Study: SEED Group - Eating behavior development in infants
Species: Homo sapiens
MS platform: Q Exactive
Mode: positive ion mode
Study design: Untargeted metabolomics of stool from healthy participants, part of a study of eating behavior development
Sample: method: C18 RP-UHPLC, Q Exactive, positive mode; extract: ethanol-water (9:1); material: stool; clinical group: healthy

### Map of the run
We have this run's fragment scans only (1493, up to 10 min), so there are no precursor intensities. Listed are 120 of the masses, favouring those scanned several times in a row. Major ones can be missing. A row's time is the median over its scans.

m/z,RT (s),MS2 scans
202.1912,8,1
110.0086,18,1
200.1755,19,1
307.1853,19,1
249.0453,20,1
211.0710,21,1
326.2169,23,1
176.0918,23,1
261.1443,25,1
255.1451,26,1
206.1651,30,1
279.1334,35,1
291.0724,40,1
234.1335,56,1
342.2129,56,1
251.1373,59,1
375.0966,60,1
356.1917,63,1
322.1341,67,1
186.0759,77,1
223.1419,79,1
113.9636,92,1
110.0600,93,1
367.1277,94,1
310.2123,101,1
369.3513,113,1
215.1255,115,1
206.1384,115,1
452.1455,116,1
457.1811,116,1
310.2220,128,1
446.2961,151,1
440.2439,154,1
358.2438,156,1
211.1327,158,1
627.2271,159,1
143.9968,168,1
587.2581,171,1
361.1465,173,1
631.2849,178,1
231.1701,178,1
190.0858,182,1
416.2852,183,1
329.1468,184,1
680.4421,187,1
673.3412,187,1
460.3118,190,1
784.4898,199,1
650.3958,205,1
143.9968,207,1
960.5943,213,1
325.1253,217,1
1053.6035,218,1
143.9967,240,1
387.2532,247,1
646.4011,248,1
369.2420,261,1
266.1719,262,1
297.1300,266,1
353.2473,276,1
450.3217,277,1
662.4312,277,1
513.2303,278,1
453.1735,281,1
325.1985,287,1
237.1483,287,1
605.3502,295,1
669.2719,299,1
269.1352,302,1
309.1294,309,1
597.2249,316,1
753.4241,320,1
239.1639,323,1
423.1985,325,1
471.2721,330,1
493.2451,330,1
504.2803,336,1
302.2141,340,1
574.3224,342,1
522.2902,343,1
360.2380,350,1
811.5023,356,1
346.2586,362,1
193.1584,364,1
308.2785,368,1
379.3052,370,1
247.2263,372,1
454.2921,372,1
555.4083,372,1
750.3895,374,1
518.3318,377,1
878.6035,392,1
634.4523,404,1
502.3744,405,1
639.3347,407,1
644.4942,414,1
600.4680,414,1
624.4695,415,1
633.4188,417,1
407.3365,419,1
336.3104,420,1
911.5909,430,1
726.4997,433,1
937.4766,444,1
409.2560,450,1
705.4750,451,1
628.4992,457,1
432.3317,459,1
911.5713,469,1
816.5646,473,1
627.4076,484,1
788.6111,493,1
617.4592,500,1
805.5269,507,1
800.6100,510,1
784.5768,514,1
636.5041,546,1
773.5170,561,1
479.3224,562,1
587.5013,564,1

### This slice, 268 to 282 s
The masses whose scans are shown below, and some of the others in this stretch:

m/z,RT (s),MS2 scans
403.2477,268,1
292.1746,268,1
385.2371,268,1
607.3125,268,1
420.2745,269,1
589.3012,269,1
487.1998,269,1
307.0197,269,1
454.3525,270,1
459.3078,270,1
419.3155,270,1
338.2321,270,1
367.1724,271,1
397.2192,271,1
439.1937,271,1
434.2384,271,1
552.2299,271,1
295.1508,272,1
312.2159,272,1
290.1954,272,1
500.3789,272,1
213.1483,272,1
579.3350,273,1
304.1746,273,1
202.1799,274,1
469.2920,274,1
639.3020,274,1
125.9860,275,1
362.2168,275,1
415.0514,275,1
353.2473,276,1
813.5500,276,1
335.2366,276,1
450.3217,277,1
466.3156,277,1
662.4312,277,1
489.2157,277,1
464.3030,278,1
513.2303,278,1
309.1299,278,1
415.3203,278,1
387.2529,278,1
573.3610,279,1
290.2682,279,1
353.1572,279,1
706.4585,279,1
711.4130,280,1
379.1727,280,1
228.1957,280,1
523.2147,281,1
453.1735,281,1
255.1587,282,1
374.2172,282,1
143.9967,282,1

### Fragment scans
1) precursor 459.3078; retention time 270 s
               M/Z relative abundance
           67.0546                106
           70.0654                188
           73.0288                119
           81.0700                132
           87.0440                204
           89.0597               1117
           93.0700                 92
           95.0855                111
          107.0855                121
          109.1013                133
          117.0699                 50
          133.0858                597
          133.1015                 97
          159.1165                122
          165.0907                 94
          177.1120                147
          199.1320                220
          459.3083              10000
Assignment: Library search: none. No formula scored well. Small ions: 159.1165 C12H15+, 109.1013 C8H13+, 107.0855 C8H11+, 95.0855 C7H11+, 93.0700 C7H9+, 89.0597 C4H9O2+, 87.0440 C4H7O2+, 81.0700 C6H9+, 73.0288 C3H5O2+, 70.0654 C4H8N+, 67.0546 C5H7+.

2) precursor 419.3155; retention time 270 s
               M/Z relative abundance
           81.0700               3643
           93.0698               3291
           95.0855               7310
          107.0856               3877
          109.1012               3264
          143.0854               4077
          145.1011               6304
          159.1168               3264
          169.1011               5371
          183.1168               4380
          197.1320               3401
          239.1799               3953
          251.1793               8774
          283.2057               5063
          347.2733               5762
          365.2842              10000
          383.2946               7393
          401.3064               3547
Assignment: Composition C26H43O4+; not identified further.
Peak assignments:
- m/z 81.0700 C6H9+
- m/z 93.0698 C7H9+
- m/z 95.0855 C7H11+
- m/z 107.0856 C8H11+
- m/z 109.1012 C8H13+
- m/z 143.0854 C11H11+
- m/z 145.1011 C11H13+
- m/z 159.1168 C12H15+
- m/z 169.1011 C13H13+
- m/z 183.1168 C14H15+
- m/z 197.1320 C15H17+
- m/z 347.2733 C26H35+
- m/z 365.2842 C26H37O+ (3 H2O lost)
- m/z 383.2946 C26H39O2+ (2 H2O lost)
- m/z 401.3064 C26H41O3+ (H2O lost)

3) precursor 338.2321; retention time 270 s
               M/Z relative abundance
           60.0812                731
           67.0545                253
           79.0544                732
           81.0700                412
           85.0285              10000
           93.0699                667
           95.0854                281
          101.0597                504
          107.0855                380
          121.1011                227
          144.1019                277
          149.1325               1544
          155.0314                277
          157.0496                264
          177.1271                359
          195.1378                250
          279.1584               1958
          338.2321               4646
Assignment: acylcarnitine; CAR 12:3; C19H31NO4; [M+H]+. Double-bond position and branching are not determined.
Peak assignments:
- m/z 60.0812 C3H10N+
- m/z 79.0544 C6H7+
- m/z 81.0700 C6H9+
- m/z 85.0285 C4H5O2+
- m/z 93.0699 C7H9+
- m/z 101.0597 C5H9O2+
- m/z 149.1325 C11H17+
- m/z 279.1584 C16H23O4+ (C3H9N lost)
- m/z 338.2321 C19H32NO4+ precursor

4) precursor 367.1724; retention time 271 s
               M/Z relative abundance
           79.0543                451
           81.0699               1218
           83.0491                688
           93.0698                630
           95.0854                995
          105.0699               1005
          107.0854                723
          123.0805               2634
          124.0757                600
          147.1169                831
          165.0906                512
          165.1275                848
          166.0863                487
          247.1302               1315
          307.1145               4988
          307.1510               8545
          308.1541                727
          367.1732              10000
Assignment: C17H28NaO7+; most likely C17H28O7 as [M+Na]+. No structure assigned.
Peak assignments:
- m/z 79.0543 C6H7+
- m/z 81.0699 C6H9+
- m/z 83.0491 C5H7O+
- m/z 93.0698 C7H9+
- m/z 95.0854 C7H11+
- m/z 105.0699 C8H9+
- m/z 107.0854 C8H11+
- m/z 123.0805 C8H11O+
- m/z 147.1169 C11H15+
- m/z 165.0906 C10H13O2+
- m/z 165.1275 C11H17O+
- m/z 247.1302 C13H20NaO3+
- m/z 307.1145 C14H20NaO6+ (C3H8O lost)
- m/z 307.1510 C15H24NaO5+ (C2H4O2 lost)
- m/z 367.1732 C17H28NaO7+ precursor

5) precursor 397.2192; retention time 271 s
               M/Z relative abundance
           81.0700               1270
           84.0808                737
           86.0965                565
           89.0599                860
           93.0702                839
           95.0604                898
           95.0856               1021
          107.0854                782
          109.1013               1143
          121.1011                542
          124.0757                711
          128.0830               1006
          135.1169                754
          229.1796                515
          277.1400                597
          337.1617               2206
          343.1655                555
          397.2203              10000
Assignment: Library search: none. Candidate ion formulas, none certain: C17H29N6O5+ 0.36. Small ions: 135.1169 C10H15+, 124.0757 C7H10NO+, 121.1011 C9H13+, 109.1013 C8H13+, 107.0854 C8H11+, 95.0856 C7H11+, 95.0604 C5H7N2+, 93.0702 C7H9+, 89.0599 C4H9O2+, 86.0965 C5H12N+, 84.0808 C5H10N+, 81.0700 C6H9+.

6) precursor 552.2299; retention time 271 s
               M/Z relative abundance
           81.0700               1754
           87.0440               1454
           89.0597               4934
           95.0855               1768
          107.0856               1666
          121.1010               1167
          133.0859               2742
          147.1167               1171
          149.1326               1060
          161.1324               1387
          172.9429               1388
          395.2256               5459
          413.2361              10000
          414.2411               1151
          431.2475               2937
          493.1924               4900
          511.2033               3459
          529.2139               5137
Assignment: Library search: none. No formula scored well. Small ions: 161.1324 C12H17+, 149.1326 C11H17+, 147.1167 C11H15+, 121.1010 C9H13+, 107.0856 C8H11+, 95.0855 C7H11+, 89.0597 C4H9O2+, 87.0440 C4H7O2+, 81.0700 C6H9+.

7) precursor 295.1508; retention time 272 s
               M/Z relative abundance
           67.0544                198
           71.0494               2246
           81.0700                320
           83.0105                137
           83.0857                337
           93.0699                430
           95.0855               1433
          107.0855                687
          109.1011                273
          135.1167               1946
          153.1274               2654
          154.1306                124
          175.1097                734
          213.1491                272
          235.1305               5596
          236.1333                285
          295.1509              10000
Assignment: Best ion formula, uncertain: C14H24NaO5+. Another ion of the same compound would help confirm this.
Peak assignments:
- m/z 71.0494 C4H7O+
- m/z 81.0700 C6H9+
- m/z 83.0857 C6H11+
- m/z 93.0699 C7H9+
- m/z 95.0855 C7H11+
- m/z 107.0855 C8H11+
- m/z 109.1011 C8H13+
- m/z 135.1167 C10H15+
- m/z 153.1274 C10H17O+
- m/z 175.1097 C10H16NaO+
- m/z 213.1491 C12H21O3+ (C2H3NaO2 lost)
- m/z 235.1305 C12H20NaO3+ (C2H4O2 lost)
- m/z 295.1509 C14H24NaO5+ precursor

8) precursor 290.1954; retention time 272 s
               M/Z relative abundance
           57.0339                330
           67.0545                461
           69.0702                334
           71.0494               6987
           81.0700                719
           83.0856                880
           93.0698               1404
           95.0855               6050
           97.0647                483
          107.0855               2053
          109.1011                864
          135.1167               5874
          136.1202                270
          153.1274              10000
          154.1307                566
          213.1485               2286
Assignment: C14H28NO5+; most likely C14H24O5 as [M+NH4]+. No structure assigned.
Peak assignments:
- m/z 67.0545 C5H7+
- m/z 71.0494 C4H7O+
- m/z 81.0700 C6H9+
- m/z 83.0856 C6H11+
- m/z 93.0698 C7H9+
- m/z 95.0855 C7H11+
- m/z 97.0647 C6H9O+
- m/z 107.0855 C8H11+
- m/z 109.1011 C8H13+
- m/z 135.1167 C10H15+
- m/z 153.1274 C10H17O+
- m/z 213.1485 C12H21O3+ (C2H7NO2 lost)

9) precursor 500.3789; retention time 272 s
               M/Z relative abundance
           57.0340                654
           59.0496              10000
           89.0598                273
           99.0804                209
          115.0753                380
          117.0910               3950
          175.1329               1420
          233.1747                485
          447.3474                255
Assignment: Likely PPG (8), CC(O)COC(C)COC(C)COC(C)COC(C)COC(C)COC(C)COC(C)CO (C24H50O9, [M+NH4]+). Class: Organooxygen compounds.
Possible structures for C24H50O9 [M+NH4]+ (probability):
- PPG (8), CC(O)COC(C)COC(C)COC(C)COC(C)COC(C)COC(C)COC(C)CO 0.72
- CC(O)COC(C)COC(C)COC(C)COCC(C)OCC(C)OCC(C)OCC(C)O 0.06
- something else 0.22
Peak assignments:
- m/z 57.0340 C3H5O+
- m/z 59.0496 C3H7O+
- m/z 117.0910 C6H13O2+
- m/z 175.1329 C9H19O3+
- m/z 233.1747 C12H25O4+

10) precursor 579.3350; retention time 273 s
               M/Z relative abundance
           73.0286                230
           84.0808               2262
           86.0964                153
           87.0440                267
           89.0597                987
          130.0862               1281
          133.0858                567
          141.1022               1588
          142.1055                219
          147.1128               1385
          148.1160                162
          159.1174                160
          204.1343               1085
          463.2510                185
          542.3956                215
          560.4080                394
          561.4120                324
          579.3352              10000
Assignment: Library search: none. Candidate ion formulas, none certain: C24H47N6O10+ 0.19. Small ions: 159.1174 C12H15+, 147.1128 C6H15N2O2+, 141.1022 C7H13N2O+, 130.0862 C6H12NO2+, 89.0597 C4H9O2+, 87.0440 C4H7O2+, 86.0964 C5H12N+, 84.0808 C5H10N+, 73.0286 C3H5O2+.

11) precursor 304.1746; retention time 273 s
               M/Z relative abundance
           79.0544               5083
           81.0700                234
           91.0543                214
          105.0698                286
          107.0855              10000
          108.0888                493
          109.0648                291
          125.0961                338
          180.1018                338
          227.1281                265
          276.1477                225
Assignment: C14H26NO6+; most likely C14H22O6 as [M+NH4]+. No structure assigned. Class: Carboxylic acids and derivatives.
Peak assignments:
- m/z 79.0544 C6H7+
- m/z 107.0855 C8H11+

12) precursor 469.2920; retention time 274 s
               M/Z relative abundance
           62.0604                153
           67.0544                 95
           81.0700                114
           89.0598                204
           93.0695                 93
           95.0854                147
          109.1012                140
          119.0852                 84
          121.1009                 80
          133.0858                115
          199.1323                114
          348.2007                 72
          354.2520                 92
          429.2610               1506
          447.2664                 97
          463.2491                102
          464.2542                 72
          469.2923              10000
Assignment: Composition C27H42NaO5+; not identified further. Another ion of the same compound would help confirm this.
Peak assignments:
- m/z 67.0544 C5H7+
- m/z 81.0700 C6H9+
- m/z 93.0695 C7H9+
- m/z 95.0854 C7H11+
- m/z 109.1012 C8H13+
- m/z 119.0852 C9H11+
- m/z 121.1009 C9H13+
- m/z 199.1323 C11H19O3+
- m/z 429.2610 C24H38NaO5+ (C3H4 lost)
- m/z 469.2923 C27H42NaO5+ precursor

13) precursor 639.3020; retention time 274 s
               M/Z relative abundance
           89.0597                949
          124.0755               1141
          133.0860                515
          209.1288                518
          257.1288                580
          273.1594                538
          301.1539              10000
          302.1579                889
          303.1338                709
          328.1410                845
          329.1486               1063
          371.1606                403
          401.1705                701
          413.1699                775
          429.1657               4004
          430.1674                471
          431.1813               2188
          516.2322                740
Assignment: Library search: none. No formula scored well. Small ions: 124.0755 C7H10NO+, 89.0597 C4H9O2+.

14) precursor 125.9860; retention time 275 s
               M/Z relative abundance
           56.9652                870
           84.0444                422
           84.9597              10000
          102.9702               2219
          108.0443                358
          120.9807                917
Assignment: Likely calcium adduct ion: CaC3H4NO2+.

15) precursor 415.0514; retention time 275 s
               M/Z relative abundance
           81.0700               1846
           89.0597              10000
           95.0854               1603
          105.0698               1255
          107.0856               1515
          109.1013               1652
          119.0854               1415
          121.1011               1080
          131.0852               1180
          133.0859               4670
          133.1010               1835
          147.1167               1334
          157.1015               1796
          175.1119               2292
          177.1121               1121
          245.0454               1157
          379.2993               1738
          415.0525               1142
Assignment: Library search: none. Candidate ion formulas, none certain: C17H19O8S2+ 0.76; C16H15O13+ 0.21. Assuming C17H19O8S2+: assigned ions: 245.0454 C14H13S2+, 175.1119 C12H15O+, 157.1015 C12H13+, 147.1167 C11H15+, 131.0852 C10H11+, 121.1011 C9H13+, 119.0854 C9H11+, 109.1013 C8H13+, 107.0856 C8H11+, 105.0698 C8H9+, 95.0854 C7H11+, 89.0597 C4H9O2+, 81.0700 C6H9+.

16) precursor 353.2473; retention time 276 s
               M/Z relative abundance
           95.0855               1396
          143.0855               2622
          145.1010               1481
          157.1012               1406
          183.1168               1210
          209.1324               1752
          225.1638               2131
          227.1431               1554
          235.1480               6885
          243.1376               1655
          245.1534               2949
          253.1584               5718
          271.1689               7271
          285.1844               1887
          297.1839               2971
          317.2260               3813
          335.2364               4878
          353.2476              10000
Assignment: Composition C24H33O2+; not identified further. Class: Steroids and steroid derivatives.
Peak assignments:
- m/z 95.0855 C7H11+
- m/z 143.0855 C11H11+
- m/z 145.1010 C11H13+
- m/z 157.1012 C12H13+
- m/z 183.1168 C14H15+
- m/z 209.1324 C16H17+
- m/z 225.1638 C17H21+
- m/z 227.1431 C16H19O+
- m/z 235.1480 C18H19+
- m/z 243.1376 C16H19O2+
- m/z 245.1534 C16H21O2+
- m/z 253.1584 C18H21O+
- m/z 271.1689 C18H23O2+ (C6H10 lost)
- m/z 285.1844 C19H25O2+ (C5H8 lost)
- m/z 297.1839 C20H25O2+ (C4H8 lost)
- m/z 317.2260 C24H29+ (2 H2O lost)
- m/z 335.2364 C24H31O+ (H2O lost)
- m/z 353.2476 C24H33O2+ precursor

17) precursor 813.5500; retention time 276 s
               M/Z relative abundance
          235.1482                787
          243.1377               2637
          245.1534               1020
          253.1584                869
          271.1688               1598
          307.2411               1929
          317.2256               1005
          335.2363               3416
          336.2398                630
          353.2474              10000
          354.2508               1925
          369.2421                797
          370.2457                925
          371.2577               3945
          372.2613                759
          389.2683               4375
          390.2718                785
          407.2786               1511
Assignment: Composition C48H77O10+; not identified further. Class: Steroids and steroid derivatives.
Peak assignments:
- m/z 235.1482 C18H19+
- m/z 243.1377 C16H19O2+
- m/z 245.1534 C16H21O2+
- m/z 253.1584 C18H21O+
- m/z 271.1688 C18H23O2+
- m/z 307.2411 C23H31+
- m/z 317.2256 C24H29+
- m/z 335.2363 C24H31O+
- m/z 353.2474 C24H33O2+
- m/z 369.2421 C24H33O3+
- m/z 371.2577 C24H35O3+
- m/z 389.2683 C24H37O4+
- m/z 407.2786 C24H39O5+

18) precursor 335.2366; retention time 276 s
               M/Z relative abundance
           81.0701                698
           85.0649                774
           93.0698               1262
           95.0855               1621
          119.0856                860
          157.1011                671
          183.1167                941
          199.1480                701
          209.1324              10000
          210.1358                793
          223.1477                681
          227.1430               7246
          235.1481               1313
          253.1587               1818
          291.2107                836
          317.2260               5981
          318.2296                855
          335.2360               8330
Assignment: Best ion formula, uncertain: C24H31O+.
Peak assignments:
- m/z 81.0701 C6H9+
- m/z 85.0649 C5H9O+
- m/z 93.0698 C7H9+
- m/z 95.0855 C7H11+
- m/z 119.0856 C9H11+
- m/z 157.1011 C12H13+
- m/z 183.1167 C14H15+
- m/z 199.1480 C15H19+
- m/z 209.1324 C16H17+
- m/z 223.1477 C17H19+
- m/z 227.1430 C16H19O+
- m/z 235.1481 C18H19+
- m/z 253.1587 C18H21O+ (C6H10 lost)
- m/z 291.2107 C22H27+ (C2H4O lost)
- m/z 317.2260 C24H29+ (H2O lost)
- m/z 335.2360 C24H31O+ precursor

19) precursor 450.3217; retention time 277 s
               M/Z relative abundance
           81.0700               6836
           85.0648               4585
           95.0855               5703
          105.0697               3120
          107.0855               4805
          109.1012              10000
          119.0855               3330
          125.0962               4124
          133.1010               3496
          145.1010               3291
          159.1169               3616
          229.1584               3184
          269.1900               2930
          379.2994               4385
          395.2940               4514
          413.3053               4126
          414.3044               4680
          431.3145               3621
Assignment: Composition C26H44NO5+; not identified further.
Peak assignments:
- m/z 81.0700 C6H9+
- m/z 85.0648 C5H9O+
- m/z 95.0855 C7H11+
- m/z 105.0697 C8H9+
- m/z 107.0855 C8H11+
- m/z 109.1012 C8H13+
- m/z 119.0855 C9H11+
- m/z 125.0962 C8H13O+
- m/z 145.1010 C11H13+
- m/z 159.1169 C12H15+
- m/z 229.1584 C16H21O+

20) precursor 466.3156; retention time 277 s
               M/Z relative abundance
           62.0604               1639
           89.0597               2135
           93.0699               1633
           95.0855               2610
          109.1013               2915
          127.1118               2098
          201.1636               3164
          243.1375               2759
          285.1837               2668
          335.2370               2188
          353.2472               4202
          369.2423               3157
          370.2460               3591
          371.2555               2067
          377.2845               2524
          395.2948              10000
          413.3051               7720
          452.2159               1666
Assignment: Best ion formula, uncertain: C26H44NO6+.
Possible structures for C26H40O6 [M+NH4]+ (probability):
- CC(=O)OCC=C(COC(C)=O)C(CC1(C)C(C)CCC2(C)C(C)=CCCC21)OC(C)=O 0.10
- something else 0.90
Peak assignments:
- m/z 93.0699 C7H9+
- m/z 95.0855 C7H11+
- m/z 109.1013 C8H13+
- m/z 127.1118 C8H15O+
- m/z 201.1636 C15H21+
- m/z 243.1375 C16H19O2+
- m/z 335.2370 C24H31O+
- m/z 353.2472 C24H33O2+
- m/z 369.2423 C24H33O3+

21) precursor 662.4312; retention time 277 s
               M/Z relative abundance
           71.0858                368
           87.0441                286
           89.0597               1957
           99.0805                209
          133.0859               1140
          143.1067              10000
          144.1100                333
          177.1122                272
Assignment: Likely CCCCCC(=O)OCCOCCOCCOCCOCCOCCOCCOCCOCCOCCOCCOCCO (C30H60O14, [M+NH4]+). Class: Fatty Acyls.
Possible structures for C30H60O14 [M+NH4]+ (probability):
- CCCCCC(=O)OCCOCCOCCOCCOCCOCCOCCOCCOCCOCCOCCOCCO 0.74
- something else 0.26
Peak assignments:
- m/z 89.0597 C4H9O2+
- m/z 143.1067 C8H15O2+

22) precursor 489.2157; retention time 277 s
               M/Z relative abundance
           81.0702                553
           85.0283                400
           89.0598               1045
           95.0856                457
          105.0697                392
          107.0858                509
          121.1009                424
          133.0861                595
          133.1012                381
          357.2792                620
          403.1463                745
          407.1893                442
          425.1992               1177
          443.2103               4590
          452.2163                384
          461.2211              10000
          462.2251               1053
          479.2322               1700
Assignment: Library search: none. Candidate ion formulas, none certain: C32H29N2O3+ 0.12; C23H37O9S+ 0.09. Precursor loses CO to 461.2211, CH2O2 to 443.2103, CH2O2 + H2O to 425.1992. Small ions: 107.0858 C8H11+, 89.0598 C4H9O2+, 81.0702 C6H9+.

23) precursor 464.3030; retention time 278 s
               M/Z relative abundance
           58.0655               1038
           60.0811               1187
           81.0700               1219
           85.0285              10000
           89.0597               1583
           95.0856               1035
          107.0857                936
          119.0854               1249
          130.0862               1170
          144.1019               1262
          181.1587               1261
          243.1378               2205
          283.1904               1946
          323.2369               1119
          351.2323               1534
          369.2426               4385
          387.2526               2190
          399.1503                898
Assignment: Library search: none. No formula scored well. Small ions: 144.1019 C7H14NO2+, 130.0862 C6H12NO2+, 119.0854 C9H11+, 107.0857 C8H11+, 95.0856 C7H11+, 89.0597 C4H9O2+, 85.0285 C4H5O2+, 81.0700 C6H9+, 60.0811 C3H10N+, 58.0655 C3H8N+.

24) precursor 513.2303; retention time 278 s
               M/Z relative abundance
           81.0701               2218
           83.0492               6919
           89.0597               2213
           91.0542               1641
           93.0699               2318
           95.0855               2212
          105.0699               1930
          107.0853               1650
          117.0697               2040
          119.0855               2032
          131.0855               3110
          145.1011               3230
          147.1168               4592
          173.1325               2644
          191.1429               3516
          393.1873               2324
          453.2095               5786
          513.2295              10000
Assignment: C23H38NaO11+; most likely C23H38O11 as [M+Na]+. No structure assigned. Another ion of the same compound would help confirm this.
Peak assignments:
- m/z 81.0701 C6H9+
- m/z 83.0492 C5H7O+
- m/z 89.0597 C4H9O2+
- m/z 91.0542 C7H7+
- m/z 93.0699 C7H9+
- m/z 95.0855 C7H11+
- m/z 105.0699 C8H9+
- m/z 107.0853 C8H11+
- m/z 117.0697 C9H9+
- m/z 119.0855 C9H11+
- m/z 131.0855 C10H11+
- m/z 145.1011 C11H13+
- m/z 147.1168 C11H15+
- m/z 173.1325 C13H17+
- m/z 191.1429 C13H19O+
- m/z 393.1873 C19H30NaO7+
- m/z 453.2095 C21H34NaO9+ (C2H4O2 lost)
- m/z 513.2295 C23H38NaO11+ precursor

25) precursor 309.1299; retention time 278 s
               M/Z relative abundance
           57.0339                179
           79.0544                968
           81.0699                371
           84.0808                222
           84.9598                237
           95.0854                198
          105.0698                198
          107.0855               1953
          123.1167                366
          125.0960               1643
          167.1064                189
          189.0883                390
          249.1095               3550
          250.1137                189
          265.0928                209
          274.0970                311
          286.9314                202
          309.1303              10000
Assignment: Appears at about the same time as scan 11, and together they fit one molecule, C14H22O6, as [M+NH4]+ there and [M+Na]+ here. So this ion is probably C14H22NaO6+.
Peak assignments:
- m/z 57.0339 C3H5O+
- m/z 79.0544 C6H7+
- m/z 81.0699 C6H9+
- m/z 95.0854 C7H11+
- m/z 105.0698 C8H9+
- m/z 107.0855 C8H11+
- m/z 123.1167 C9H15+
- m/z 125.0960 C8H13O+
- m/z 167.1064 C10H15O2+
- m/z 189.0883 C10H14NaO2+
- m/z 249.1095 C12H18NaO4+ (C2H4O2 lost)
- m/z 309.1303 C14H22NaO6+ precursor

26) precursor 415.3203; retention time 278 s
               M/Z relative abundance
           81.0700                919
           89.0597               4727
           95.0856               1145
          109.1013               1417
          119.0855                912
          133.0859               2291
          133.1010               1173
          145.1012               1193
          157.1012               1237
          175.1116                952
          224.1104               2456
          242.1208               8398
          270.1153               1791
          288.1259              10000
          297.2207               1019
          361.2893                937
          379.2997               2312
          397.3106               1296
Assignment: Composition C27H43O3+; not identified further. Some main peaks are unassigned, so the spectrum may be mixed.

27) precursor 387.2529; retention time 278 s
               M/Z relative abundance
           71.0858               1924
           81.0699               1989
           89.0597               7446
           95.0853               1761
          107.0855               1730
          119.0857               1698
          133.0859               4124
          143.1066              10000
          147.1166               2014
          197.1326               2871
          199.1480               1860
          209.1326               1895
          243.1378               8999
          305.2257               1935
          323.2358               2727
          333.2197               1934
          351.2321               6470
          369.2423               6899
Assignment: Composition C24H35O4+; not identified further. Class: Steroids and steroid derivatives.
Possible structures (probability):
- 3alpha-Hydroxy-12-oxo-5beta-chola-7,9(11)-dien-24-oic Acid, CC(CCC(=O)O)C1CCC2C3=CCC4CC(O)CCC4(C)C3=CC(=O)C21C as [M+H]+ 0.06
- 3a-7,12-diketo-cholanic-acid, CC(CCC(=O)O)C1CCC2C3C(=O)CC4CC(O)CCC4(C)C3CC(=O)C12C as [M+H-H2O]+ 0.06
- CC(CCC(=O)O)C1CCC2C3C(O)CC4CC(O)CCC4(C)C3C(=O)C(O)C12C as [M+H-2H2O]+ 0.04
- something else 0.84
Peak assignments:
- m/z 71.0858 C5H11+
- m/z 81.0699 C6H9+
- m/z 95.0853 C7H11+
- m/z 107.0855 C8H11+
- m/z 119.0857 C9H11+
- m/z 143.1066 C8H15O2+
- m/z 147.1166 C11H15+
- m/z 197.1326 C15H17+
- m/z 199.1480 C15H19+
- m/z 209.1326 C16H17+
- m/z 243.1378 C16H19O2+
- m/z 305.2257 C23H29+
- m/z 323.2358 C23H31O+ (CH2O2 + H2O lost)
- m/z 351.2321 C24H31O2+ (2 H2O lost)
- m/z 369.2423 C24H33O3+ (H2O lost)

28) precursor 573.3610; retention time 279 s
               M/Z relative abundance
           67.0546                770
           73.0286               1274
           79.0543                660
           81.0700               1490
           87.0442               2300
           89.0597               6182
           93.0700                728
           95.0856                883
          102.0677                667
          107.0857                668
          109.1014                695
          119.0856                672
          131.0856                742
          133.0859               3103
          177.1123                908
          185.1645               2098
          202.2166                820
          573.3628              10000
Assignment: Best ion formula, uncertain: C30H53O10+. This spectrum alone may not be enough to confirm it.
Peak assignments:
- m/z 67.0546 C5H7+
- m/z 73.0286 C3H5O2+
- m/z 79.0543 C6H7+
- m/z 81.0700 C6H9+
- m/z 87.0442 C4H7O2+
- m/z 89.0597 C4H9O2+
- m/z 93.0700 C7H9+
- m/z 95.0856 C7H11+
- m/z 107.0857 C8H11+
- m/z 109.1014 C8H13+
- m/z 119.0856 C9H11+
- m/z 131.0856 C10H11+
- m/z 177.1123 C8H17O4+
- m/z 573.3628 C30H53O10+ precursor

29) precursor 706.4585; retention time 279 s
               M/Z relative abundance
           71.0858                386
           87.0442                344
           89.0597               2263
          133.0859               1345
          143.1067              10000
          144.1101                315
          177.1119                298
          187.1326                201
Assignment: C32H68NO15+; most likely C32H64O15 as [M+NH4]+. No structure assigned.
Possible structures for C32H64O15 [M+NH4]+ (probability):
- CCCCCC(=O)OCCOCCOCCOCCOCCOCCOCCOCCOCCOCCOCCOCCOCCO (in silico) 0.18
- something else 0.82
Peak assignments:
- m/z 89.0597 C4H9O2+
- m/z 143.1067 C8H15O2+

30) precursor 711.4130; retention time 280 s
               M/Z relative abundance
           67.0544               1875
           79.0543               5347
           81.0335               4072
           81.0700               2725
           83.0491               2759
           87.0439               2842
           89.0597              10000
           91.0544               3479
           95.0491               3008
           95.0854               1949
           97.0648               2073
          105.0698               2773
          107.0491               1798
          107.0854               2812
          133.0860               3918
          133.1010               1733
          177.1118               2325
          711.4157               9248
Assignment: Elutes with scan 29, and the two masses fit one molecule, C32H64O15, as [M+NH4]+ there and [M+Na]+ here. The ion is then C32H64NaO15+.
Peak assignments:
- m/z 67.0544 C5H7+
- m/z 79.0543 C6H7+
- m/z 81.0335 C5H5O+
- m/z 81.0700 C6H9+
- m/z 83.0491 C5H7O+
- m/z 87.0439 C4H7O2+
- m/z 89.0597 C4H9O2+
- m/z 91.0544 C7H7+
- m/z 95.0491 C6H7O+
- m/z 95.0854 C7H11+
- m/z 97.0648 C6H9O+
- m/z 105.0698 C8H9+
- m/z 107.0491 C7H7O+
- m/z 107.0854 C8H11+
- m/z 177.1118 C8H17O4+
- m/z 711.4157 C32H64NaO15+ precursor

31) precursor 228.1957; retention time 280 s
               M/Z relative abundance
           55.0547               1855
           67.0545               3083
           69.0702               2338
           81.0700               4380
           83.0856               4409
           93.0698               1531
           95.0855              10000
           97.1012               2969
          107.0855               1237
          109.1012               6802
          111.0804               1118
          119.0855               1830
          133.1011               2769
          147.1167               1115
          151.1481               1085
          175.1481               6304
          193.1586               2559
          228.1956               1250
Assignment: Composition C13H26NO2+; not identified further.
Peak assignments:
- m/z 55.0547 C4H7+
- m/z 67.0545 C5H7+
- m/z 69.0702 C5H9+
- m/z 81.0700 C6H9+
- m/z 83.0856 C6H11+
- m/z 93.0698 C7H9+
- m/z 95.0855 C7H11+
- m/z 97.1012 C7H13+
- m/z 107.0855 C8H11+
- m/z 109.1012 C8H13+
- m/z 111.0804 C7H11O+
- m/z 119.0855 C9H11+
- m/z 147.1167 C11H15+
- m/z 151.1481 C11H19+ (C2H7NO2 lost)
- m/z 175.1481 C13H19+ (2 H2O + NH3 lost)
- m/z 193.1586 C13H21O+ (H2O + NH3 lost)
- m/z 228.1956 C13H26NO2+ precursor

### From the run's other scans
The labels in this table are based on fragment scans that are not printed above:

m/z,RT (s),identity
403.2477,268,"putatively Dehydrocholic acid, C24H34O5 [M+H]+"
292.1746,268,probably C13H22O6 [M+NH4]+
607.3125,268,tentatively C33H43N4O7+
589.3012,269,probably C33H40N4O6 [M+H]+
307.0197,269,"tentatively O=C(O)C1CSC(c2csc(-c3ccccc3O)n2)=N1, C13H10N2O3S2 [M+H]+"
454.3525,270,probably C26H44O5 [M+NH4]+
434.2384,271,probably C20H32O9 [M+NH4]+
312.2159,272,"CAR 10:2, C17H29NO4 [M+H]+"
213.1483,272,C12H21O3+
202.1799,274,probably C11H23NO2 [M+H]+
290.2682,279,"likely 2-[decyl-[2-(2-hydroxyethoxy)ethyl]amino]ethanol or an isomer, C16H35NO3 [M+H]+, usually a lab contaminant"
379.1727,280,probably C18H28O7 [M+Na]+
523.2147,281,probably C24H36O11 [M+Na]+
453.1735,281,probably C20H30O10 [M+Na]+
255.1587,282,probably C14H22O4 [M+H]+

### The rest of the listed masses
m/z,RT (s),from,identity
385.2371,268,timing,probably [M+H-H2O]+ of the molecule that gives 403.2477 (putatively Dehydrocholic acid)
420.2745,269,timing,probably [M+NH4]+ of the molecule that gives 403.2477 (putatively Dehydrocholic acid)
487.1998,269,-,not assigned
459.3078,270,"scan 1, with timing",probably [M+Na]+ of the molecule that gives 454.3525 (C26H44O5)
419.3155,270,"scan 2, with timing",probably [M+H-H2O]+ of the molecule that gives 454.3525 (C26H44O5)
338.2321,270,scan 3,"CAR 12:3, C19H31NO4 [M+H]+"
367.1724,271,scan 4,probably C17H28O7 [M+Na]+
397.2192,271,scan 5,not assigned
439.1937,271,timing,probably [M+Na]+ of the molecule that gives 434.2384 (C20H32O9)
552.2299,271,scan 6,not assigned
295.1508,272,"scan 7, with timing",probably [M+Na]+ of the molecule that gives 290.1954 (C14H24O5)
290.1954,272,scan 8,probably C14H24O5 [M+NH4]+
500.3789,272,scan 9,"likely PPG (8), C24H50O9 [M+NH4]+, usually a lab contaminant"
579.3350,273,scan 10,not assigned
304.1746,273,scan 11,probably C14H22O6 [M+NH4]+
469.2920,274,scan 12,probably C27H42NaO5+
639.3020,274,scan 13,not assigned
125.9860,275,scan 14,probably a calcium adduct ion
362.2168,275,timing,probably [M+NH4]+ of the molecule that gives 367.1724 (C17H28O7)
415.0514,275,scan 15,not assigned
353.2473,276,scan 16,C24H33O2+
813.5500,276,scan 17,C48H77O10+
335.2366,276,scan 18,tentatively C24H31O+
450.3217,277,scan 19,C26H44NO5+
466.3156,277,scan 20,tentatively C26H44NO6+
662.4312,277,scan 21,"likely CCCCCC(=O)OCCOCCOCCOCCOCCOCCOCCOCCOCCOCCOCCOCCO, C30H60O14 [M+NH4]+, usually a lab contaminant"
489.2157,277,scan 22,not assigned
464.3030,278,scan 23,not assigned
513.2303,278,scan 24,probably C23H38O11 [M+Na]+
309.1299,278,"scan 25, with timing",probably [M+Na]+ of the molecule that gives 304.1746 (C14H22O6)
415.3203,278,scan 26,probably C27H43O3+ (the spectrum may be mixed)
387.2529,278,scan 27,C24H35O4+
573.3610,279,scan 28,tentatively C30H53O10+
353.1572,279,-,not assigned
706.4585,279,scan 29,probably C32H64O15 [M+NH4]+
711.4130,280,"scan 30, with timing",probably [M+Na]+ of the molecule that gives 706.4585 (C32H64O15)
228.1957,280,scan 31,C13H26NO2+
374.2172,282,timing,probably [M+NH4]+ of the molecule that gives 379.1727 (C18H28O7)
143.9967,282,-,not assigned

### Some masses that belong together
- At 268 s, 3 masses probably come from one molecule, putatively Dehydrocholic acid (C24H34O5): 403.2477 [M+H]+, 420.2745 [M+NH4]+ and 385.2371 [M+H-H2O]+.
- At 270 s, 3 masses probably come from one molecule, C26H44O5: 454.3525 [M+NH4]+, 459.3078 [M+Na]+ and 419.3155 [M+H-H2O]+.
- At 271 s, 2 masses probably come from one molecule, C17H28O7: 367.1724 [M+Na]+ and 362.2168 [M+NH4]+.
- At 271 s, 2 masses probably come from one molecule, C20H32O9: 434.2384 [M+NH4]+ and 439.1937 [M+Na]+.
- At 272 s, 2 masses probably come from one molecule, C14H24O5: 290.1954 [M+NH4]+ and 295.1508 [M+Na]+.
- At 273 s, 2 masses probably come from one molecule, C14H22O6: 304.1746 [M+NH4]+ and 309.1299 [M+Na]+.
- At 279 s, 2 masses probably come from one molecule, C32H64O15: 706.4585 [M+NH4]+ and 711.4130 [M+Na]+.
- At 280 s, 2 masses probably come from one molecule, C18H28O7: 379.1727 [M+Na]+ and 374.2172 [M+NH4]+.